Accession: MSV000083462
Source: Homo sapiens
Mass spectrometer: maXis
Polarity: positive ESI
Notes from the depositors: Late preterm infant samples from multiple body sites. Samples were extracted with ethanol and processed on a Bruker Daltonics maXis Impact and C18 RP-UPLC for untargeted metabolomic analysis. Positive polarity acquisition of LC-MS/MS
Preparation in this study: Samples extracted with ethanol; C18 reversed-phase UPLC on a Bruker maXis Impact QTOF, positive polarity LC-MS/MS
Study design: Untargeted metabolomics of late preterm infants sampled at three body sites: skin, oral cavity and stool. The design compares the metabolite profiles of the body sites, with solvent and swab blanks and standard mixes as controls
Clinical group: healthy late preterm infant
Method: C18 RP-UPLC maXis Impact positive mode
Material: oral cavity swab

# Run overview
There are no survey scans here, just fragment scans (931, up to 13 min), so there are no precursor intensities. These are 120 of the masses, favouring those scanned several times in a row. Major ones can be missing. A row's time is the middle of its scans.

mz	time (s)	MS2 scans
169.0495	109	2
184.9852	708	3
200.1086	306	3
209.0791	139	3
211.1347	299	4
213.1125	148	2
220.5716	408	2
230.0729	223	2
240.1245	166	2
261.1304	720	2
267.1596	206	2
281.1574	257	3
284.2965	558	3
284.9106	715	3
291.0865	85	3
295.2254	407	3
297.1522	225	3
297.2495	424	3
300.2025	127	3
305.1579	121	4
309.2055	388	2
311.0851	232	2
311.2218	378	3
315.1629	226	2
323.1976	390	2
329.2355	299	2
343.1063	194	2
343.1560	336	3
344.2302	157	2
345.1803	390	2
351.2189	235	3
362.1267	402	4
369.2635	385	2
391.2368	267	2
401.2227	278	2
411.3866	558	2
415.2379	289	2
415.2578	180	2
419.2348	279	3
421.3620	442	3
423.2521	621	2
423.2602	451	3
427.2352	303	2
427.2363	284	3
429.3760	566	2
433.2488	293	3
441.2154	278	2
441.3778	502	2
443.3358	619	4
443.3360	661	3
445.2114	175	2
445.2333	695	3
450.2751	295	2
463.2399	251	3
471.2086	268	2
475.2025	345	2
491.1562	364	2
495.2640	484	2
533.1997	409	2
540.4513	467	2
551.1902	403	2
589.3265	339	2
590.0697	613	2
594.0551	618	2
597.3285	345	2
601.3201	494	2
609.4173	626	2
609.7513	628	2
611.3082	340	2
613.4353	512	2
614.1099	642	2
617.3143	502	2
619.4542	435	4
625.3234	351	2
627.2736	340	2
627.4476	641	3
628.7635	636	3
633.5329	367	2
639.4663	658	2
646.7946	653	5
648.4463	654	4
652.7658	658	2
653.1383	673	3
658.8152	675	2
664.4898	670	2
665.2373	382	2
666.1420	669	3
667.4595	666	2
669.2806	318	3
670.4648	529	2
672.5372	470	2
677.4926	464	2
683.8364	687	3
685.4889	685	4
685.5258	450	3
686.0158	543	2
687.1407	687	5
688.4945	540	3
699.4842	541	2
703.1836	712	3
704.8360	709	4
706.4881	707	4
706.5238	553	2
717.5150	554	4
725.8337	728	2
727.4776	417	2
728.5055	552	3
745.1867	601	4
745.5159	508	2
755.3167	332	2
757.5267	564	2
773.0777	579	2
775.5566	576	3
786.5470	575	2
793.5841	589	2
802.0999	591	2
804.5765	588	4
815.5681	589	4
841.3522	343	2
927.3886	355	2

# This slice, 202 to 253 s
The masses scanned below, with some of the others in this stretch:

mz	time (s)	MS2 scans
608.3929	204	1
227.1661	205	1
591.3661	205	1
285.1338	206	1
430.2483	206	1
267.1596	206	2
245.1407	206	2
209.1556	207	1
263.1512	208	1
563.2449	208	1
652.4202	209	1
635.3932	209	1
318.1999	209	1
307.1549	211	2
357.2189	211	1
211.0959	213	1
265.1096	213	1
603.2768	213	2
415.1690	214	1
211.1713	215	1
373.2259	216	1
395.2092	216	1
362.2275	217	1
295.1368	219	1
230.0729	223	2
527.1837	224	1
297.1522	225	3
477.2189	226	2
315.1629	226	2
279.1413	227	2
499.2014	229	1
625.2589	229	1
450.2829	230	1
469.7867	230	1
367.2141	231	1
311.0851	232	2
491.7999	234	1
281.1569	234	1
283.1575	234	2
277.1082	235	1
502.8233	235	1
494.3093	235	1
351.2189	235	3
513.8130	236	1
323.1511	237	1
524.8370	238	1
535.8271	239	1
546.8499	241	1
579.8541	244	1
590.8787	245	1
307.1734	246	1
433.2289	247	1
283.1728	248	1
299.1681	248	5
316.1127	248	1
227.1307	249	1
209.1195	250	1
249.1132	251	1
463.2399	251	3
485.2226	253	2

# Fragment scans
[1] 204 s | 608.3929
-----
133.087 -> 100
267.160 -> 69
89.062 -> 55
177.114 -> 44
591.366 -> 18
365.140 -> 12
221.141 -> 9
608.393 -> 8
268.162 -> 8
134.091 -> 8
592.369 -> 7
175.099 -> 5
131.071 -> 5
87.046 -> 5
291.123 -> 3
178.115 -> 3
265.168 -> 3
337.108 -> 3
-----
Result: [M+NH4]+ of C26H54O14; best candidate, uncertain: HO-PEG13-OH, OCCOCCOCCOCCOCCOCCOCCOCCOCCOCCOCCOCCOCCO. (p = 0.62).
Fragment ions:
  m/z 87.046 C4H7O2+
  m/z 89.062 C4H9O2+
  m/z 131.071 C6H11O3+
  m/z 133.087 C6H13O3+
  m/z 177.114 C8H17O4+
  m/z 221.141 C10H21O5+
  m/z 267.160 C15H23O4+
  m/z 591.366 C26H55O14+ loss of NH3
  m/z 608.393 precursor
Structure candidates for C26H54O14 [M+NH4]+, most likely first:
  0.62 HO-PEG13-OH, OCCOCCOCCOCCOCCOCCOCCOCCOCCOCCOCCOCCOCCO
  0.38 something else

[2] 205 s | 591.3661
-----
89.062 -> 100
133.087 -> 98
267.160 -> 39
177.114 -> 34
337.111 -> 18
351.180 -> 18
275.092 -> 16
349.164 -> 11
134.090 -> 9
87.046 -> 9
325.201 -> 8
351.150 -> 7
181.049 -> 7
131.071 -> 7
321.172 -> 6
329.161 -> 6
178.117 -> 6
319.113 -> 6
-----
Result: Comes out with scan 1, and together they fit one molecule, C26H54O14, as [M+NH4]+ there and [M+H]+ here. Likely HO-PEG13-OH, OCCOCCOCCOCCOCCOCCOCCOCCOCCOCCOCCOCCOCCO (C26H54O14, [M+H]+). A better scan would help confirm this. (p = 0.75).
Fragment ions:
  m/z 87.046 C4H7O2+
  m/z 89.062 C4H9O2+ (*CCOCCO)
  m/z 131.071 C6H11O3+
  m/z 133.087 C6H13O3+ (*CCOCCOCCO)
  m/z 177.114 C8H17O4+ (*CCOCCOCCOCCO)
  m/z 181.049 C9H9O4+
  m/z 267.160 C15H23O4+
  m/z 275.092 C15H15O5+
  m/z 321.172 C18H25O5+
  m/z 325.201 C18H29O5+
Structure candidates for C26H54O14 [M+H]+, most likely first:
  0.75 HO-PEG13-OH, OCCOCCOCCOCCOCCOCCOCCOCCOCCOCCOCCOCCOCCO
  0.25 something else

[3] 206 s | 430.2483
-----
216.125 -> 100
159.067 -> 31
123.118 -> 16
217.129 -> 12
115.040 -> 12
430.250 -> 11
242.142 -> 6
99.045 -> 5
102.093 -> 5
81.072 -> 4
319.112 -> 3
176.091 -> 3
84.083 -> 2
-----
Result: Likely COC(=O)CCC(=O)OCCN1C(C)(C)CC(OC(=O)CCC(=O)OC)CC1(C)C (C21H35NO8, [M+H]+). (p = 0.78). Class: Carboxylic acids and derivatives.
Fragment ions:
  m/z 99.045 C5H7O2+
  m/z 102.093 C5H12NO+
  m/z 115.040 C5H7O3+ (*C(=O)CCC(=O)OC)
  m/z 123.118 C9H15+
  m/z 159.067 C7H11O4+ (*CCOC(=O)CCC(=O)OC)
  m/z 216.125 C10H18NO4+
  m/z 242.142 C12H20NO4+
Structure candidates for C21H35NO8 [M+H]+, most likely first:
  0.78 COC(=O)CCC(=O)OCCN1C(C)(C)CC(OC(=O)CCC(=O)OC)CC1(C)C
  0.22 something else

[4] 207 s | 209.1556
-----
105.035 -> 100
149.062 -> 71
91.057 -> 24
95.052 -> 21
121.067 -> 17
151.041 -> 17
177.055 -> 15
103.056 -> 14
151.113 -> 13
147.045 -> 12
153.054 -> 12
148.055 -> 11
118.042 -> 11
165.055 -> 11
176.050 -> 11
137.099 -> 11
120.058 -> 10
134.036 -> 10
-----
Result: Best ion formula, uncertain: C13H21O2+. A better scan would help confirm this. Much of the strong signal is not assigned to this ion.

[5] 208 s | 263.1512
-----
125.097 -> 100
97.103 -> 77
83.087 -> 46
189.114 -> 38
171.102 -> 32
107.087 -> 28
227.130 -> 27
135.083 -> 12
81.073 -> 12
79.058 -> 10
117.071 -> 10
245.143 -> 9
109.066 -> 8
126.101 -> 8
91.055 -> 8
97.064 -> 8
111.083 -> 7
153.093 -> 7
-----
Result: Likely the lipid MG 9:1;O2 (C12H22O6, [M+H]+). (p = 0.75).
Fragment ions:
  m/z 83.087 C6H11+
  m/z 91.055 C7H7+
  m/z 97.064 C6H9O+
  m/z 97.103 C7H13+
  m/z 107.087 C8H11+
  m/z 109.066 C7H9O+
  m/z 117.071 C9H9+
  m/z 125.097 C8H13O+
  m/z 135.083 C9H11O+
  m/z 153.093 C9H13O2+
  m/z 171.102 C9H15O3+ loss of C3H8O3
  m/z 189.114 C9H17O4+ loss of C3H6O2
  m/z 227.130 C12H19O4+ loss of 2 H2O

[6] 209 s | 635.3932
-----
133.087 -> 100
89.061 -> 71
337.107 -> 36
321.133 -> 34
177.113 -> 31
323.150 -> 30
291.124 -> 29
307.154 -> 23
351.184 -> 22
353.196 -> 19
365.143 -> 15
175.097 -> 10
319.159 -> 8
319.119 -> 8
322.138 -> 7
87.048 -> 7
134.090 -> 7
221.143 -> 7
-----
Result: Likely HO-PEG14-OH, OCCOCCOCCOCCOCCOCCOCCOCCOCCOCCOCCOCCOCCOCCO (C28H58O15, [M+H]+). (p = 0.77). Class: Organooxygen compounds.
Fragment ions:
  m/z 89.061 C4H9O2+ (*CCOCCO)
  m/z 133.087 C6H13O3+ (*CCOCCOCCO)
  m/z 175.097 C8H15O4+
  m/z 177.113 C8H17O4+ (*CCOCCOCCOCCO)
  m/z 291.124 C16H19O5+
  m/z 307.154 C17H23O5+
  m/z 319.119 C17H19O6+
  m/z 321.133 C17H21O6+
  m/z 323.150 C17H23O6+
Structure candidates for C28H58O15 [M+H]+, most likely first:
  0.77 HO-PEG14-OH, OCCOCCOCCOCCOCCOCCOCCOCCOCCOCCOCCOCCOCCOCCO
  0.23 something else

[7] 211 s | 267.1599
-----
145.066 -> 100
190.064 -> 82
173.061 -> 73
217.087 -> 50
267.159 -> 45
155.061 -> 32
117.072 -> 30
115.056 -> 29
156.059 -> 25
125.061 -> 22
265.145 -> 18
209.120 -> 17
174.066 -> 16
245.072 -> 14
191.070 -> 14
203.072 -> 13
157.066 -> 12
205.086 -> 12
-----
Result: Best ion formula, uncertain: C15H23O4+. A better scan would help confirm this. Much of the strong signal is not assigned to this ion.

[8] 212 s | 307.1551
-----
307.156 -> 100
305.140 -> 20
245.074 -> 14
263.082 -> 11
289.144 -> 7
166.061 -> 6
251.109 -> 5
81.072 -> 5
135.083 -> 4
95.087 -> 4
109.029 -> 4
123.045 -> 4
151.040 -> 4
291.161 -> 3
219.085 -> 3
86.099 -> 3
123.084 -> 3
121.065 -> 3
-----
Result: Best ion formula, uncertain: C17H23O5+. A better scan would help confirm this.

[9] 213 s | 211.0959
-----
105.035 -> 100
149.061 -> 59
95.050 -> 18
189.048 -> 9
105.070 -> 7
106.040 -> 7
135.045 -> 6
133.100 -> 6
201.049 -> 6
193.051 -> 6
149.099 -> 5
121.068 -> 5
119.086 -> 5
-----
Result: Likely 2-(2-Hydroxyethoxy)ethyl benzoate, O=C(OCCOCCO)c1ccccc1 (C11H14O4, [M+H]+). (p = 0.73).
Fragment ions:
  m/z 95.050 C6H7O+
  m/z 105.035 C7H5O+ benzoyl
  m/z 105.070 C8H9+
  m/z 119.086 C9H11+ loss of C2H4O4
  m/z 135.045 C8H7O2+ (*COC(=O)c1ccccc1)
  m/z 149.061 C9H9O2+ (*CCOC(=O)c1ccccc1)
Structure candidates for C11H14O4 [M+H]+, most likely first:
  0.73 2-(2-Hydroxyethoxy)ethyl benzoate, O=C(OCCOCCO)c1ccccc1
  0.27 something else

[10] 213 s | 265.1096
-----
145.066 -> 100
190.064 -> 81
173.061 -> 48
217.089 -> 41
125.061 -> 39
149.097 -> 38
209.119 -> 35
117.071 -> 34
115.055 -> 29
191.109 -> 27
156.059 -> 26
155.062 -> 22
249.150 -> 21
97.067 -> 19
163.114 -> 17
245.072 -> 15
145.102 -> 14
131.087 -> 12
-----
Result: Likely formula C14H16O5 ([M+H]+, ion C14H17O5+). A better scan would help confirm this. (p = 0.73).
Fragment ions:
  m/z 97.067 C6H9O+
  m/z 115.055 C9H7+
  m/z 117.071 C9H9+
  m/z 125.061 C7H9O2+
  m/z 131.087 C10H11+
  m/z 145.066 C10H9O+
  m/z 145.102 C11H13+
  m/z 149.097 C10H13O+
  m/z 163.114 C11H15O+
  m/z 173.061 C11H9O2+ loss of C3H8O3
  m/z 191.109 C12H15O2+ loss of C2H2O3
  m/z 209.119 C12H17O3+ loss of C2O2
  m/z 217.089 C13H13O3+ loss of CH4O2

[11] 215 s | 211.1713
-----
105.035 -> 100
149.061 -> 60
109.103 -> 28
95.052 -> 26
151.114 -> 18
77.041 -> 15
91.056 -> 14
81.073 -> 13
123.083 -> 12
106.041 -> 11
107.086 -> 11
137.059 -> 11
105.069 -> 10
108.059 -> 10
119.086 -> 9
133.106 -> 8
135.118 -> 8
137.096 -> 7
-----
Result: Ion formula C13H23O2+; adduct and structure open. Much of the strong signal is not assigned to this ion.

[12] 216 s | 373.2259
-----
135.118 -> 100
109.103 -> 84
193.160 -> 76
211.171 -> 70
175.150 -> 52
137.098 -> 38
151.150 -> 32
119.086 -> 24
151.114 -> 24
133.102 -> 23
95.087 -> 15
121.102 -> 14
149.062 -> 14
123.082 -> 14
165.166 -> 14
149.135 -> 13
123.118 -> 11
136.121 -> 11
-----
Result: Likely formula C19H32O7 ([M+H]+, ion C19H33O7+). A better scan would help confirm this. (p = 0.76).
Fragment ions:
  m/z 95.087 C7H11+
  m/z 109.103 C8H13+
  m/z 119.086 C9H11+
  m/z 121.102 C9H13+
  m/z 123.082 C8H11O+
  m/z 123.118 C9H15+
  m/z 133.102 C10H13+
  m/z 135.118 C10H15+
  m/z 149.135 C11H17+
  m/z 151.114 C10H15O+
  m/z 151.150 C11H19+
  m/z 165.166 C12H21+
  m/z 175.150 C13H19+
  m/z 193.160 C13H21O+
  m/z 211.171 C13H23O2+
Structure candidates for C19H32O7 [M+H]+, most likely first:
  0.40 CC1=C(CCC(C)OC2OC(CO)C(O)C(O)C2O)C(C)(C)CC(=O)C1
  0.60 something else

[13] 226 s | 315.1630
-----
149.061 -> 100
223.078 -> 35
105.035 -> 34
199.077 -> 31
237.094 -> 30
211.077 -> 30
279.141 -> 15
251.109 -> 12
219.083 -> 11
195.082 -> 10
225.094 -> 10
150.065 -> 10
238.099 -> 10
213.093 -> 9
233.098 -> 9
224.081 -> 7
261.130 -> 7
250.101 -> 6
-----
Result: Likely formula C19H22O4 ([M+H]+, ion C19H23O4+). A better scan would help confirm this. (p = 0.74).
Fragment ions:
  m/z 105.035 C7H5O+
  m/z 149.061 C9H9O2+
  m/z 195.082 C14H11O+
  m/z 199.077 C13H11O2+
  m/z 211.077 C14H11O2+
  m/z 213.093 C14H13O2+
  m/z 219.083 C16H11O+
  m/z 225.094 C15H13O2+ loss of C4H10O2
  m/z 233.098 C17H13O+
  m/z 237.094 C16H13O2+
  m/z 251.109 C17H15O2+
  m/z 261.130 C19H17O+ loss of 3 H2O
  m/z 279.141 C19H19O2+ loss of 2 H2O
Structure candidates for C19H22O4 [M+H]+, most likely first:
  0.28 Oc1ccc2cc1-c1cc(ccc1O)CCC(O)CC(O)CC2
  0.72 something else

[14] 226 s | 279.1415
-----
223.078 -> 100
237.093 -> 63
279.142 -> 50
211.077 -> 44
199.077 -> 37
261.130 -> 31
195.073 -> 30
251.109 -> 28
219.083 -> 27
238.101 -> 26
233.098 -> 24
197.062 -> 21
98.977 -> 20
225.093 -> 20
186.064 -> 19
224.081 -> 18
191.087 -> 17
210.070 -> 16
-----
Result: Comes out with scan 13, and the two masses fit one molecule, C19H22O4, as [M+H]+ there and [M+H-2H2O]+ here. So this ion is probably C19H19O2+.
Fragment ions:
  m/z 191.087 C15H11+ loss of C4H8O2
  m/z 197.062 C13H9O2+ loss of C6H10
  m/z 199.077 C13H11O2+ loss of C6H8
  m/z 211.077 C14H11O2+ loss of C5H8
  m/z 219.083 C16H11O+ loss of C3H8O
  m/z 223.078 C15H11O2+ loss of C4H8
  m/z 225.093 C15H13O2+ loss of C4H6
  m/z 233.098 C17H13O+ loss of C2H6O
  m/z 237.093 C16H13O2+ loss of C3H6
  m/z 251.109 C17H15O2+ loss of C2H4
  m/z 261.130 C19H17O+ loss of H2O
  m/z 279.142 precursor

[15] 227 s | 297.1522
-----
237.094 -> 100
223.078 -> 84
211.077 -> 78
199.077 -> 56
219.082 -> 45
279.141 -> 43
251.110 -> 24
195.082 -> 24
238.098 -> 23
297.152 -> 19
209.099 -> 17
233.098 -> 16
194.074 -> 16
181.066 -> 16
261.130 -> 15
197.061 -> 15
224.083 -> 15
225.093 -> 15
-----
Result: Elutes with scan 13, and the two masses fit one molecule, C19H22O4, as [M+H]+ there and [M+H-H2O]+ here. Going by this scan only: Reads as metal adduct ion. (p = 0.77)

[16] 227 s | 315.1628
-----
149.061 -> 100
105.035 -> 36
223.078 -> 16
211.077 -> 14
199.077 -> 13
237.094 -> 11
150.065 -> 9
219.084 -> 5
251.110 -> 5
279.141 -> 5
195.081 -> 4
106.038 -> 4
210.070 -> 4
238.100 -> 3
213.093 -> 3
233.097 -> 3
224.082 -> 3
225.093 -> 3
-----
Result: Best ion formula, uncertain: C19H23O4+. A better scan would help confirm this. (p = 0.76).
Fragment ions:
  m/z 105.035 C7H5O+
  m/z 149.061 C9H9O2+
  m/z 199.077 C13H11O2+
  m/z 211.077 C14H11O2+
  m/z 219.084 C16H11O+
  m/z 237.094 C16H13O2+
  m/z 251.110 C17H15O2+
  m/z 279.141 C19H19O2+ loss of 2 H2O
Structure candidates for C19H22O4 [M+H]+, most likely first:
  0.25 Oc1ccc2cc1-c1cc(ccc1O)CCC(O)CC(O)CC2
  0.75 something else

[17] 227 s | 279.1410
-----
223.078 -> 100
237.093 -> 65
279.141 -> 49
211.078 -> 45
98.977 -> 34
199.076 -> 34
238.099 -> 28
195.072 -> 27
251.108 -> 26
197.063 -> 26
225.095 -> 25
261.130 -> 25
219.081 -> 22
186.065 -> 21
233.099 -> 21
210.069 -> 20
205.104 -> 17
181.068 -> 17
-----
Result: Elutes with scan 13, and together they fit one molecule, C19H22O4, as [M+H]+ there and [M+H-2H2O]+ here. So this ion is probably C19H19O2+.
Fragment ions:
  m/z 199.076 C13H11O2+ loss of C6H8
  m/z 205.104 C16H13+ loss of C3H6O2
  m/z 211.078 C14H11O2+ loss of C5H8
  m/z 219.081 C16H11O+ loss of C3H8O
  m/z 223.078 C15H11O2+ loss of C4H8
  m/z 233.099 C17H13O+ loss of C2H6O
  m/z 237.093 C16H13O2+ loss of C3H6
  m/z 251.108 C17H15O2+ loss of C2H4
  m/z 261.130 C19H17O+ loss of H2O
  m/z 279.141 precursor

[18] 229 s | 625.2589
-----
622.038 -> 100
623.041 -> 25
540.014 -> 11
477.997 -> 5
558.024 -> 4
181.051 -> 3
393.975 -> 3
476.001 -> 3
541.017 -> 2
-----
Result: Best ion formula, uncertain: C36H37N2O8+. Much of the strong signal is not assigned to this ion.

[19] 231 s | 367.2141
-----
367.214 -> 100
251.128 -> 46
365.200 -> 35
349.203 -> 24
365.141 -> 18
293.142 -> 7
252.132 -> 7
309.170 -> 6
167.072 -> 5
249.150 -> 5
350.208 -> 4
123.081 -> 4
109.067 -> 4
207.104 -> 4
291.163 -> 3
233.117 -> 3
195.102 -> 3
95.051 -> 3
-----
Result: Best ion formula, uncertain: C20H31O6+. (p = 0.64).
Fragment ions:
  m/z 95.051 C6H7O+
  m/z 123.081 C8H11O+
  m/z 167.072 C9H11O3+
  m/z 195.102 C11H15O3+
  m/z 207.104 C12H15O3+
  m/z 233.117 C14H17O3+
  m/z 249.150 C15H21O3+
  m/z 251.128 C14H19O4+
  m/z 291.163 C17H23O4+ loss of C3H8O2
  m/z 293.142 C16H21O5+ loss of C4H10O
  m/z 309.170 C17H25O5+ loss of C3H6O
  m/z 349.203 C20H29O5+ loss of H2O
  m/z 367.214 precursor

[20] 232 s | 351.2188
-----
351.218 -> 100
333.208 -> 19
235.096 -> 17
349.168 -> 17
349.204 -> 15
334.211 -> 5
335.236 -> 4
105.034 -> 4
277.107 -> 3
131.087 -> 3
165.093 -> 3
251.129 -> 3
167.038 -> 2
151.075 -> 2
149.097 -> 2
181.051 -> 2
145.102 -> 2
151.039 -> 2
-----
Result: Best ion formula, uncertain: C20H31O5+. A better scan would help confirm this. (p = 0.78).
Fragment ions:
  m/z 105.034 C7H5O+
  m/z 131.087 C10H11+
  m/z 145.102 C11H13+
  m/z 149.097 C10H13O+
  m/z 151.039 C8H7O3+
  m/z 151.075 C9H11O2+
  m/z 165.093 C10H13O2+
  m/z 181.051 C9H9O4+
  m/z 235.096 C13H15O4+
  m/z 251.129 C14H19O4+
  m/z 333.208 C20H29O4+ loss of H2O
  m/z 351.218 precursor

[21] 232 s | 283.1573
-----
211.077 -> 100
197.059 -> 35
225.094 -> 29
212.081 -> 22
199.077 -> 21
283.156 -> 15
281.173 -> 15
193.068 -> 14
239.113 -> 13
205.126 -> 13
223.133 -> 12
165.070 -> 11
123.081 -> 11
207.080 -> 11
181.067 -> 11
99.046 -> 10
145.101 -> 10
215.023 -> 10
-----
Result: Best ion formula, uncertain: C15H23O5+. A better scan would help confirm this. Much of the strong signal is not assigned to this ion.

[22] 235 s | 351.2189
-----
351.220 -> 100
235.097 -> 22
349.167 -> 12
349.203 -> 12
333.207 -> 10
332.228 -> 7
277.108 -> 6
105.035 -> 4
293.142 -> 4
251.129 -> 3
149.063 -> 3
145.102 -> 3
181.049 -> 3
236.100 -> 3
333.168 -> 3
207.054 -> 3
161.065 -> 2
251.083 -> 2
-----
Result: Best ion formula, uncertain: C20H31O5+.

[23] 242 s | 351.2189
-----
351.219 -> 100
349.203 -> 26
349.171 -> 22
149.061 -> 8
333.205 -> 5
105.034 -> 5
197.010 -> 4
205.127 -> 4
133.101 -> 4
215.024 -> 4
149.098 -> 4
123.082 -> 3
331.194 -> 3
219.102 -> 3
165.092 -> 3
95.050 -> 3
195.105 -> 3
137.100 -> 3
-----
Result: Best ion formula, uncertain: C20H31O5+. A better scan would help confirm this.

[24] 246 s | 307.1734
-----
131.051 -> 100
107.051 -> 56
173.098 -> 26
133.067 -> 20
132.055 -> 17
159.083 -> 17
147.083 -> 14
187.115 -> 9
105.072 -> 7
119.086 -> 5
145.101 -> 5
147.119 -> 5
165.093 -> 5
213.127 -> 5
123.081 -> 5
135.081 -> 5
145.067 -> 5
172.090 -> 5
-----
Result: Best ion formula, uncertain: C14H27O7+. Possibly formed in the source. (p = 0.90).
Fragment ions:
  m/z 105.072 C8H9+
  m/z 107.051 C7H7O+
  m/z 119.086 C9H11+
  m/z 123.081 C8H11O+
  m/z 131.051 C9H7O+
  m/z 135.081 C9H11O+
  m/z 145.067 C10H9O+
  m/z 145.101 C11H13+
  m/z 147.083 C10H11O+
  m/z 147.119 C11H15+
  m/z 165.093 C10H13O2+
  m/z 173.098 C12H13O+

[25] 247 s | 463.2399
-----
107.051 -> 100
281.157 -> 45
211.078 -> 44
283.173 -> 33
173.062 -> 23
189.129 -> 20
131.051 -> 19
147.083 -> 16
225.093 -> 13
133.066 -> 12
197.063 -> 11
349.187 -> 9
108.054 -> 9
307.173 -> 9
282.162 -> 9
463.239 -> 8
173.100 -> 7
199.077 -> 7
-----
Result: Likely OCC1OC(OC(CCCCc2ccc(O)cc2)CCc2ccc(O)cc2)C(O)C(O)C1O or a close isomer (C25H34O8, [M+H]+). (p = 0.75).
Fragment ions:
  m/z 107.051 C7H7O+
  m/z 131.051 C9H7O+
  m/z 133.066 C9H9O+
  m/z 173.062 C11H9O2+
  m/z 189.129 C13H17O+
  m/z 199.077 C13H11O2+
  m/z 211.078 C14H11O2+
  m/z 225.093 C15H13O2+
  m/z 307.173 C14H27O7+
  m/z 349.187 C16H29O8+
  m/z 463.239 precursor
Structure candidates for C25H34O8 [M+H]+, most likely first:
  0.10 OCC1OC(OC(CCCCc2ccc(O)cc2)CCc2ccc(O)cc2)C(O)C(O)C1O
  0.90 something else

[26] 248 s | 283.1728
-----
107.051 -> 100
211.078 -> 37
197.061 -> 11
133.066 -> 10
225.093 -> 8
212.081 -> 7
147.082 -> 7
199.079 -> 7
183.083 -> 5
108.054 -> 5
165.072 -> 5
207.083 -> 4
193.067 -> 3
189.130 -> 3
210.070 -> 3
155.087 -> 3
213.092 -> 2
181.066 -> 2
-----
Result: Best ion formula, uncertain: C19H23O2+. A better scan would help confirm this. (p = 0.60).
Fragment ions:
  m/z 107.051 C7H7O+
  m/z 133.066 C9H9O+
  m/z 147.082 C10H11O+
  m/z 165.072 C13H9+
  m/z 183.083 C13H11O+
  m/z 197.061 C13H9O2+ loss of C6H14
  m/z 211.078 C14H11O2+ loss of C5H12
  m/z 225.093 C15H13O2+ loss of C4H10

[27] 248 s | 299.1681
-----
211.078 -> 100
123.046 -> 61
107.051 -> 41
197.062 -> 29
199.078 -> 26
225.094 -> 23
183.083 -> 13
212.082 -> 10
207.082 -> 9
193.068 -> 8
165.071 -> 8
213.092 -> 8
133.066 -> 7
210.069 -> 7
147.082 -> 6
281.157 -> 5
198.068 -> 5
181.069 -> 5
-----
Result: Best ion formula, uncertain: C19H23O3+. (p = 0.52).
Fragment ions:
  m/z 107.051 C7H7O+
  m/z 123.046 C7H7O2+
  m/z 133.066 C9H9O+
  m/z 147.082 C10H11O+
  m/z 165.071 C13H9+
  m/z 183.083 C13H11O+
  m/z 197.062 C13H9O2+
  m/z 199.078 C13H11O2+
  m/z 211.078 C14H11O2+ loss of C5H12O
  m/z 213.092 C14H13O2+ loss of C5H10O
  m/z 225.094 C15H13O2+ loss of C4H10O
  m/z 281.157 C19H21O2+ loss of H2O
Structure candidates for C19H22O3 [M+H]+, most likely first:
  0.19 Acerogenin B, Oc1ccc2cc1Oc1ccc(cc1)CCCCC(O)CC2
  0.06 acerogenin A, Oc1ccc2cc1Oc1ccc(cc1)CCC(O)CCCC2
  0.75 something else

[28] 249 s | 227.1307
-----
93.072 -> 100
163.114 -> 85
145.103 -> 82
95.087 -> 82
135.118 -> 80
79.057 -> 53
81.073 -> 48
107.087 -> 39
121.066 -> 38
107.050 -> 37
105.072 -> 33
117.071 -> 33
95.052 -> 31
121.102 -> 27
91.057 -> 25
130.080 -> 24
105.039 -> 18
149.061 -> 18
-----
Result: Likely formula C12H18O4 ([M+H]+, ion C12H19O4+). A better scan would help confirm this. (p = 0.73).
Fragment ions:
  m/z 93.072 C7H9+
  m/z 95.087 C7H11+
  m/z 105.072 C8H9+
  m/z 107.050 C7H7O+
  m/z 107.087 C8H11+
  m/z 117.071 C9H9+
  m/z 121.066 C8H9O+
  m/z 121.102 C9H13+
  m/z 135.118 C10H15+ loss of C2H4O4
  m/z 145.103 C11H13+
  m/z 149.061 C9H9O2+
  m/z 163.114 C11H15O+ loss of CH2O2 + H2O

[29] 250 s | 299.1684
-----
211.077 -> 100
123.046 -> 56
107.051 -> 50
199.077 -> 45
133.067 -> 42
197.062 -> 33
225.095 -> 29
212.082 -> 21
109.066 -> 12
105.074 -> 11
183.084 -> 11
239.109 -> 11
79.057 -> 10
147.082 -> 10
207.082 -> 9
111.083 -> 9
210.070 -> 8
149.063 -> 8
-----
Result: Best ion formula, uncertain: C19H23O3+. (p = 0.52).
Fragment ions:
  m/z 109.066 C7H9O+
  m/z 123.046 C7H7O2+
  m/z 133.067 C9H9O+
  m/z 147.082 C10H11O+
  m/z 197.062 C13H9O2+
  m/z 199.077 C13H11O2+
  m/z 211.077 C14H11O2+ loss of C5H12O
  m/z 239.109 C16H15O2+ loss of C3H8O
Structure candidates for C19H22O3 [M+H]+, most likely first:
  0.18 Acerogenin B, Oc1ccc2cc1Oc1ccc(cc1)CCCCC(O)CC2
  0.06 acerogenin A, Oc1ccc2cc1Oc1ccc(cc1)CCC(O)CCCC2
  0.76 something else

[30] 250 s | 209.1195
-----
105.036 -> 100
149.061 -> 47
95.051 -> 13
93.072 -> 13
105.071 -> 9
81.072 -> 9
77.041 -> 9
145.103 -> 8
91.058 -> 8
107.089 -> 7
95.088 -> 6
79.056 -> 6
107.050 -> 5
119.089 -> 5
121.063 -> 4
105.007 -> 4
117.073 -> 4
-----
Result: Likely formula C12H16O3 ([M+H]+, ion C12H17O3+). Much of the strong signal is not assigned to this ion.

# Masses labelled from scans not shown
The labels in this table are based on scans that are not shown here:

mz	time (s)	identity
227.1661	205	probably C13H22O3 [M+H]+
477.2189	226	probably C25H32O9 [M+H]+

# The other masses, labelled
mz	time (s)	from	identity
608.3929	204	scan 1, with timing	probably [M+NH4]+ of the molecule that gives 591.3661 (likely HO-PEG13-OH), usually a lab contaminant
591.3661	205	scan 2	likely HO-PEG13-OH, C26H54O14 [M+H]+, usually a lab contaminant
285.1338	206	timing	probably [M+Na]+ of the molecule that gives 263.1512 (likely MG 9:1;O2)
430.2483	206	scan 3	likely COC(=O)CCC(=O)OCCN1C(C)(C)CC(OC(=O)CCC(=O)OC)CC1(C)C, C21H35NO8 [M+H]+, usually a lab contaminant
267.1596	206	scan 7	tentatively C15H23O4+ (the spectrum may be mixed)
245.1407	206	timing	probably [M+H-H2O]+ of the molecule that gives 263.1512 (likely MG 9:1;O2)
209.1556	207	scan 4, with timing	probably [M+H-H2O]+ of the molecule that gives 227.1661 (C13H22O3)
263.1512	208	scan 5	likely MG 9:1;O2, C12H22O6 [M+H]+
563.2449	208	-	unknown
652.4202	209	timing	probably [M+NH4]+ of the molecule that gives 635.3932 (likely HO-PEG14-OH), usually a lab contaminant
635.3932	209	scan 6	likely HO-PEG14-OH, C28H58O15 [M+H]+, usually a lab contaminant
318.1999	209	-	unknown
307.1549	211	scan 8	tentatively C17H23O5+
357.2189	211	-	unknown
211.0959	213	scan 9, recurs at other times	likely 2-(2-Hydroxyethoxy)ethyl benzoate, C11H14O4 [M+H]+, usually a lab contaminant (perhaps background, or a peak's tail)
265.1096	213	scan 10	probably C14H16O5 [M+H]+
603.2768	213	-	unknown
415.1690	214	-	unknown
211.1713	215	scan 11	probably C13H23O2+ (the spectrum may be mixed)
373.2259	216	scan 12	probably C19H32O7 [M+H]+
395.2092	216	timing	probably [M+Na]+ of the molecule that gives 373.2259 (C19H32O7)
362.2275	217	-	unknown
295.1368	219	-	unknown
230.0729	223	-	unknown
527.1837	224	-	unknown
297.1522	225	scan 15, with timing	probably [M+H-H2O]+ of the molecule that gives 315.1629 (C19H22O4)
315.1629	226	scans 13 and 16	probably C19H22O4 [M+H]+
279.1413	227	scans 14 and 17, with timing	probably [M+H-2H2O]+ of the molecule that gives 315.1629 (C19H22O4)
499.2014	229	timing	probably [M+Na]+ of the molecule that gives 477.2189 (C25H32O9)
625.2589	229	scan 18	tentatively C36H37N2O8+ (the spectrum may be mixed)
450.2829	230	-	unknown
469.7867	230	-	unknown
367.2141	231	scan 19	tentatively C20H31O6+
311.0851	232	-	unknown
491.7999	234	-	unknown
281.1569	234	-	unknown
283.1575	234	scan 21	tentatively C15H23O5+ (the spectrum may be mixed)
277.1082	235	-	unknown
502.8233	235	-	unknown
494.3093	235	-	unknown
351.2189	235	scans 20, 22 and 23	tentatively C20H31O5+
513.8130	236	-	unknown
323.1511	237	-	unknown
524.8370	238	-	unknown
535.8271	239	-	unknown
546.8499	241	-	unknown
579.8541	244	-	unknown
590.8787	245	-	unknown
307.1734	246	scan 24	tentatively C14H27O7+
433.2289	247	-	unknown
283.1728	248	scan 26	tentatively C19H23O2+
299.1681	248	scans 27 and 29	tentatively C19H23O3+
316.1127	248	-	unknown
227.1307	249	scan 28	probably C12H18O4 [M+H]+
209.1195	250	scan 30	probably C12H16O3 [M+H]+ (the spectrum may be mixed)
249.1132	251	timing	probably [M+Na]+ of the molecule that gives 227.1307 (C12H18O4)
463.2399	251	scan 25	likely OCC1OC(OC(CCCCc2ccc(O)cc2)CCc2ccc(O)cc2)C(O)C(O)C1O or an isomer, C25H34O8 [M+H]+
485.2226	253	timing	probably [M+Na]+ of the molecule that gives 463.2399 (C25H34O8)

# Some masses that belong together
- At 205 s, 2 masses probably come from one molecule, C13H22O3: 227.1661 [M+H]+ and 209.1556 [M+H-H2O]+.
- At 205 s, 2 masses probably come from one molecule, likely HO-PEG13-OH (C26H54O14), usually a lab contaminant: 591.3661 [M+H]+ and 608.3929 [M+NH4]+.
- At 208 s, 3 masses probably come from one molecule, likely MG 9:1;O2 (C12H22O6): 263.1512 [M+H]+, 285.1338 [M+Na]+ and 245.1407 [M+H-H2O]+.
- At 209 s, 2 masses probably come from one molecule, likely HO-PEG14-OH (C28H58O15), usually a lab contaminant: 635.3932 [M+H]+ and 652.4202 [M+NH4]+.
- At 216 s, 2 masses probably come from one molecule, C19H32O7: 373.2259 [M+H]+ and 395.2092 [M+Na]+.
- At 226 s, 2 masses probably come from one molecule, C25H32O9: 477.2189 [M+H]+ and 499.2014 [M+Na]+.
- At 226 s, 3 masses probably come from one molecule, C19H22O4: 315.1629 [M+H]+, 297.1522 [M+H-H2O]+ and 279.1413 [M+H-2H2O]+.
- At 249 s, 2 masses probably come from one molecule, C12H18O4: 227.1307 [M+H]+ and 249.1132 [M+Na]+.
- At 251 s, 2 masses probably come from one molecule, likely OCC1OC(OC(CCCCc2ccc(O)cc2)CCc2ccc(O)cc2)C(O)C(O)C1O or an isomer (C25H34O8): 463.2399 [M+H]+ and 485.2226 [M+Na]+.